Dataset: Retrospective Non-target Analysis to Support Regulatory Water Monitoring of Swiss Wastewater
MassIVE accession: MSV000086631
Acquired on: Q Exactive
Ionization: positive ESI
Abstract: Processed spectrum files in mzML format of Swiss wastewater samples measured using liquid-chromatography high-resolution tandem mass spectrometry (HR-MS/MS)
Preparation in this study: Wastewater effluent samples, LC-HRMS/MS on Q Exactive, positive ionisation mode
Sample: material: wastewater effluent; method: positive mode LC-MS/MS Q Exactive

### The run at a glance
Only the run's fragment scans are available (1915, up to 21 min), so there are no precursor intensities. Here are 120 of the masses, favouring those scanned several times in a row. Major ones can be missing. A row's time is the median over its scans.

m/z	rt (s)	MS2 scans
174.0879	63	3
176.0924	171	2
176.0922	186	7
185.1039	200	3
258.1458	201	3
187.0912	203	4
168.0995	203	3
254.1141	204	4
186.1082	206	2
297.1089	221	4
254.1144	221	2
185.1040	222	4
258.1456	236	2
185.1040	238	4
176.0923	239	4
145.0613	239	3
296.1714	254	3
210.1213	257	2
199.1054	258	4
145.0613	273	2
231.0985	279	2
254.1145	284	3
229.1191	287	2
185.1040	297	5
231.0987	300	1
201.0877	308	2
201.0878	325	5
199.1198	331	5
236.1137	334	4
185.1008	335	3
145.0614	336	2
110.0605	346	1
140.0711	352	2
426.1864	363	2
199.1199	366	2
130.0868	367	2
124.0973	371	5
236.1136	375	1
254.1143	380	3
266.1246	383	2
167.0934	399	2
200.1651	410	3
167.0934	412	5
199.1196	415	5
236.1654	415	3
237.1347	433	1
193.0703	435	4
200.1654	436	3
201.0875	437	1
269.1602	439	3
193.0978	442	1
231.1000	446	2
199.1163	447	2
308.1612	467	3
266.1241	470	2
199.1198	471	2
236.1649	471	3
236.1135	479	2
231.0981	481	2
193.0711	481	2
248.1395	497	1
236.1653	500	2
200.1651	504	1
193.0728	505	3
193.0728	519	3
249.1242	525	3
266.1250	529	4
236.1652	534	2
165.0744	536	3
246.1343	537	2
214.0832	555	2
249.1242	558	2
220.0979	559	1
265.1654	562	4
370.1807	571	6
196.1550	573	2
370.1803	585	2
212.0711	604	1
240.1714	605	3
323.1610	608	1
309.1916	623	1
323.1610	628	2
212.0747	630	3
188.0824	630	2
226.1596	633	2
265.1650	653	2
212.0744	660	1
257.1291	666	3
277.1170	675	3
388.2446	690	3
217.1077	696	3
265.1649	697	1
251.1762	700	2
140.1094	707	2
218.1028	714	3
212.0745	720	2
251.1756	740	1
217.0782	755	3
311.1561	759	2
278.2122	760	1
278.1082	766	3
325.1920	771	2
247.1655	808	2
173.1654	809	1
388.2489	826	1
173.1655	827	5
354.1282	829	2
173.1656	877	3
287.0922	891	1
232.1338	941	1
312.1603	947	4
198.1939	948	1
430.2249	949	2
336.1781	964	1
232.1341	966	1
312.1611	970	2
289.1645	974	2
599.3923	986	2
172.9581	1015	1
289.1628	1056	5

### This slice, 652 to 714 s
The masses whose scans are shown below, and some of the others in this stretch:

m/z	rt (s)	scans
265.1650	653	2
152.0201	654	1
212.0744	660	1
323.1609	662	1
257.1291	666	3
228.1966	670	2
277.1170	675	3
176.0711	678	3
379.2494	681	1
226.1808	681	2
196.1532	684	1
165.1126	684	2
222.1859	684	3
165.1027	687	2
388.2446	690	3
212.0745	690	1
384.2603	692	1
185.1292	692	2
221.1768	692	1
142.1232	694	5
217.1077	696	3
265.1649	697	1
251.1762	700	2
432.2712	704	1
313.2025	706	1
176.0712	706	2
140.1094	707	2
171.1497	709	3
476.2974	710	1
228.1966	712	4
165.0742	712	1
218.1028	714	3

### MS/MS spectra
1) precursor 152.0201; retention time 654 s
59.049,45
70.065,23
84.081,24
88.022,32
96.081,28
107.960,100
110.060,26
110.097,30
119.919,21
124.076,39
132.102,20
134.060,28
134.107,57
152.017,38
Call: Formula: undetermined. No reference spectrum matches.

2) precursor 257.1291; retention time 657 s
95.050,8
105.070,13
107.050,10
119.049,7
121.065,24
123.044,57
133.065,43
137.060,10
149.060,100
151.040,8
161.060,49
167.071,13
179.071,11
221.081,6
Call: The ion is C15H17N2O2+.

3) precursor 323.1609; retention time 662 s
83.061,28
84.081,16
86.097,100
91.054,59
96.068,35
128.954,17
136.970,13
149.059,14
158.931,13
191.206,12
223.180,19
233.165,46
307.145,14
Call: Assigned product ions: 233.165 C14H21N2O+, 91.054 C7H7+, 86.097 C5H12N+, 83.061 C4H7N2+. Ion C16H23N2O5+, likely [M+H]+ of C16H22N2O5; structure open.

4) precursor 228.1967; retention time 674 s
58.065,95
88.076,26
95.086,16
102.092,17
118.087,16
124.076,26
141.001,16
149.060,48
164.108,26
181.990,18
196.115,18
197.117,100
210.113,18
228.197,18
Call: Best ion formula, uncertain: C13H26NO2+.

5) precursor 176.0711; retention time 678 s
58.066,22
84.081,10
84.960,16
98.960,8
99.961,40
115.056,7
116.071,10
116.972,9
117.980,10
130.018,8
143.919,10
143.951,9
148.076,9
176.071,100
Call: Losses from the precursor: CO to 148.076. Best ion formula, uncertain: C10H10NO2+. This spectrum alone may not be enough to confirm it.

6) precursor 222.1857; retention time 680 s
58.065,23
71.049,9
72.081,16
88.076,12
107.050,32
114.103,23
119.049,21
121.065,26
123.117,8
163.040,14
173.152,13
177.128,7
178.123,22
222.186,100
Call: Losses from the precursor: C2H7N to 177.128. [M+H]+ of C14H23NO; best candidate, uncertain: Tapentadol, CCC(c1cccc(O)c1)C(C)CN(C)C. Likely class: Benzene and substituted derivatives.
Ranked candidates for C14H23NO [M+H]+:
- Tapentadol, CCC(c1cccc(O)c1)C(C)CN(C)C 55%
- not listed 45%

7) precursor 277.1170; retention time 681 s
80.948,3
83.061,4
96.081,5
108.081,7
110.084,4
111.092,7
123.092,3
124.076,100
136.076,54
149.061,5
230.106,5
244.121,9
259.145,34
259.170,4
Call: Low-mass fragments fit 136.076 C8H10NO+, 124.076 C7H10NO+, 111.092 C6H11N2+, 108.081 C7H10N+. Often a marker: 136.076 (tyrosine immonium); isomers are possible. Formula: undetermined. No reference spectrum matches.

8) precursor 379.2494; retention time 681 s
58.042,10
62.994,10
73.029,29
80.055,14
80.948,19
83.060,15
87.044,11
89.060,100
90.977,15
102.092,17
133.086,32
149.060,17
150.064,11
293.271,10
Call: Best ion formula, uncertain: C22H35O5+.

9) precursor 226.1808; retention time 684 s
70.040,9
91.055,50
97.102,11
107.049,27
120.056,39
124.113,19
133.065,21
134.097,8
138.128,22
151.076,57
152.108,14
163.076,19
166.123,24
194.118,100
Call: Best ion formula, uncertain: C13H24NO2+. This spectrum alone may not be enough to confirm it.

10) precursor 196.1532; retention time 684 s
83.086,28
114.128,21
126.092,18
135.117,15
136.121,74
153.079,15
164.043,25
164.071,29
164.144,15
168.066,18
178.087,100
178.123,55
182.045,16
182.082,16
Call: Formula: undetermined. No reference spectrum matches.

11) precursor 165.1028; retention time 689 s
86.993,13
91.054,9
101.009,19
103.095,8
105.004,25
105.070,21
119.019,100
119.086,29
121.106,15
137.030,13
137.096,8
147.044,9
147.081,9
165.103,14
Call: The ion is C9H13N2O+. This scan alone may not settle the call.

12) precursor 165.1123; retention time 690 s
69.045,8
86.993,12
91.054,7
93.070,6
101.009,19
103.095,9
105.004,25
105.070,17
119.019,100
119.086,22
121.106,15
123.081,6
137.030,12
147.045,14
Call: Best ion formula, uncertain: C7H17O4+. This spectrum alone may not be enough to confirm it. Much of the strong signal is not assigned to this ion.

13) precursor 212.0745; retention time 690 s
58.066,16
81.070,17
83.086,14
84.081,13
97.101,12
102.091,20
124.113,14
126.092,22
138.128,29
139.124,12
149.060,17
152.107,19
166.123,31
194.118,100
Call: The ion is C10H14NO2S+. This scan alone may not settle the call.

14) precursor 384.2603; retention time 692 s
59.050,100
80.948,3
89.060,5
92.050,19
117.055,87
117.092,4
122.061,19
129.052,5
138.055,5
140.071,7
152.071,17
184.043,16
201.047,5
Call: Fragment formulas: 117.055 C5H9O3+, 59.050 C3H7O+. Ion C17H38NO8+, likely [M+NH4]+ of C17H34O8; structure open.

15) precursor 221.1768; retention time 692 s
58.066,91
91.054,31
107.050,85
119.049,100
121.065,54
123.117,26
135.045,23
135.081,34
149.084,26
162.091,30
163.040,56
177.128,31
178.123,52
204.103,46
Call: Low-mass fragments fit 58.066 C3H8N+. Formula: undetermined. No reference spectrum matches.

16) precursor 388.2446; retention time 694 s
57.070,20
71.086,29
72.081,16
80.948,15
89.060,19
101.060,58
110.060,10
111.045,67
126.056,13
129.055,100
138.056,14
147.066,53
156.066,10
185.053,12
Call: Low-mass fragments fit 147.066 C6H11O4+, 129.055 C6H9O3+, 111.045 C6H7O2+, 101.060 C5H9O2+, 71.086 C5H11+. Tentative formulas, best first: C18H34N3O6+ 0.09. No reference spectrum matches.

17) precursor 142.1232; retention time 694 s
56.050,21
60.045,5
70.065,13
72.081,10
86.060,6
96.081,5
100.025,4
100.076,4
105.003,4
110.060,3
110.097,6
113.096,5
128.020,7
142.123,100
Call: The ion is C8H16NO+.

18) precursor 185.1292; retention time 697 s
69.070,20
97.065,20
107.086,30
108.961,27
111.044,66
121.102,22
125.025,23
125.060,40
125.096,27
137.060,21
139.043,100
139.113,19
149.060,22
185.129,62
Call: Best ion formula, uncertain: C9H17N2O2+. This scan alone may not settle the call.

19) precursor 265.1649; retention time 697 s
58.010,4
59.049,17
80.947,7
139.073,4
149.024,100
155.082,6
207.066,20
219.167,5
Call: Low-mass fragments fit 155.082 C7H11N2O2+, 59.049 C3H7O+. Formula: undetermined. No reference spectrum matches.

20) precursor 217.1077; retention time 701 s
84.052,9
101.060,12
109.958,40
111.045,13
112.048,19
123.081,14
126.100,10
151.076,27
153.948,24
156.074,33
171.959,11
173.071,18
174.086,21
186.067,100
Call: Low-mass fragments fit 151.076 C9H11O2+, 123.081 C8H11O+, 111.045 C6H7O2+, 101.060 C5H9O2+. Formula: undetermined. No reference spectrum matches.

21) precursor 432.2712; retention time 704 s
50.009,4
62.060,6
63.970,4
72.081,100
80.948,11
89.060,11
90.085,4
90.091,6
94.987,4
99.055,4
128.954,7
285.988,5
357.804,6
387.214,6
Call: Low-mass fragments fit 90.091 C4H12NO+, 89.060 C4H9O2+, 72.081 C4H10N+, 62.060 C2H8NO+. Tentative formulas, best first: C20H38N3O7+ 0.35. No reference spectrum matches.

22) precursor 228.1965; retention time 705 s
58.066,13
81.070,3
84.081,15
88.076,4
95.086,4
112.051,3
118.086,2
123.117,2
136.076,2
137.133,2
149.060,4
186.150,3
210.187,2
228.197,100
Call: Ion C13H26NO2+, likely [M+H]+ of C13H25NO2; structure open.

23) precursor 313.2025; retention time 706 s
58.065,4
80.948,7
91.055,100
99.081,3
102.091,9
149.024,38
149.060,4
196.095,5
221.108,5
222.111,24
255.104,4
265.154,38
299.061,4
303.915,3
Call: Low-mass fragments fit 102.091 C5H12NO+, 91.055 C7H7+. Often a marker: 91.055 (benzyl or tropylium); isomers are possible. Formula: undetermined. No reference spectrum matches.

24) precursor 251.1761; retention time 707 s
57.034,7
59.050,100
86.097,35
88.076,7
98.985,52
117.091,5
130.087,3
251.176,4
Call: Best ion formula, uncertain: C14H23N2O2+.

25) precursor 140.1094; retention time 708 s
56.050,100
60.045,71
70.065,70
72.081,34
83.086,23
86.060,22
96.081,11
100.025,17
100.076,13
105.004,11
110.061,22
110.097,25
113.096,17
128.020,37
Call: Low-mass fragments fit 110.061 C6H8NO+, 56.050 C3H6N+. Formula: undetermined. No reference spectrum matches.

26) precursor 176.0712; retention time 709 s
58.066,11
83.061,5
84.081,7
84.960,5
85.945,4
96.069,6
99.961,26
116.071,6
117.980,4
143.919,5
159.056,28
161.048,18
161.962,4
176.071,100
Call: Best ion formula, uncertain: C10H10NO2+. This spectrum alone may not be enough to confirm it.

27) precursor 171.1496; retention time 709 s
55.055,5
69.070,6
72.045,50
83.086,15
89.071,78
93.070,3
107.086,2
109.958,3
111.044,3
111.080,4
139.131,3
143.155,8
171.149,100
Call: Losses from the precursor: CO to 143.155. Peaks explained: 89.071 C3H9N2O+, 72.045 C3H6NO+. [M+H]+ of C9H18N2O; best candidate, uncertain: 3-Cyclohexyl-1,1-dimethylurea, CN(C)C(=O)NC1CCCCC1.
Ranked candidates for C9H18N2O [M+H]+:
- 3-Cyclohexyl-1,1-dimethylurea, CN(C)C(=O)NC1CCCCC1 63%
- not listed 37%

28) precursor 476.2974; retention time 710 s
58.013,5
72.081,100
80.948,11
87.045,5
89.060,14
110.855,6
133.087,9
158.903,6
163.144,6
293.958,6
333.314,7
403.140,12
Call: Low-mass fragments fit 133.087 C6H13O3+, 89.060 C4H9O2+, 72.081 C4H10N+. Formula: undetermined. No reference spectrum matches.

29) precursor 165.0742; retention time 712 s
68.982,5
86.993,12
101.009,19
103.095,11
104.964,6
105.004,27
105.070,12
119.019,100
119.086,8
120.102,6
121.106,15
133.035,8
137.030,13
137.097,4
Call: Low-mass fragments fit 119.086 C9H11+, 105.070 C8H9+. Formula: undetermined. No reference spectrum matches.

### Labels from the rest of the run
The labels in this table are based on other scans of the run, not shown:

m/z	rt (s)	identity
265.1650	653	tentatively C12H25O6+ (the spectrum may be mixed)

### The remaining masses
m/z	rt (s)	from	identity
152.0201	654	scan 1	no label
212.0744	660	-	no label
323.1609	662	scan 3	probably C16H22N2O5 [M+H]+
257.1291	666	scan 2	C15H17N2O2+
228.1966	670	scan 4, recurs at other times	tentatively C13H26NO2+ (perhaps background, or a peak's tail)
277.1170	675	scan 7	no label
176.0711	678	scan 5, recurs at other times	tentatively C10H10NO2+ (perhaps background, or a peak's tail)
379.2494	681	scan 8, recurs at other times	tentatively C22H35O5+ (perhaps background, or a peak's tail)
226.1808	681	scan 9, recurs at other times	tentatively C13H24NO2+ (perhaps background, or a peak's tail)
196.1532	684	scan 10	no label
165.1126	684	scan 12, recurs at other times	tentatively C7H17O4+ (the spectrum may be mixed) (perhaps background, or a peak's tail)
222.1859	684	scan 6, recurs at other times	tentatively Tapentadol, C14H23NO [M+H]+ (perhaps background, or a peak's tail)
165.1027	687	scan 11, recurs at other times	probably C9H13N2O+ (perhaps background, or a peak's tail)
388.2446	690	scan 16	no label
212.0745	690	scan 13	probably C10H14NO2S+
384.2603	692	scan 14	probably C17H34O8 [M+NH4]+
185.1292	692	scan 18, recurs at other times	tentatively C9H17N2O2+ (perhaps background, or a peak's tail)
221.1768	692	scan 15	no label
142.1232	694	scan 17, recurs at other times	C8H16NO+ (perhaps background, or a peak's tail)
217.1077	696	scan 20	no label
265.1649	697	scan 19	no label
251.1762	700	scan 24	tentatively C14H23N2O2+
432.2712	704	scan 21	no label
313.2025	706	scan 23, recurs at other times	no label (perhaps background, or a peak's tail)
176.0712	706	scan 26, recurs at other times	tentatively C10H10NO2+ (perhaps background, or a peak's tail)
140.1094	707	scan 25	no label
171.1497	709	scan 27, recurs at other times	tentatively 3-Cyclohexyl-1,1-dimethylurea, C9H18N2O [M+H]+ (perhaps background, or a peak's tail)
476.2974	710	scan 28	no label
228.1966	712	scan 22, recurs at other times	probably C13H25NO2 [M+H]+ (perhaps background, or a peak's tail)
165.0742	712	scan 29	no label
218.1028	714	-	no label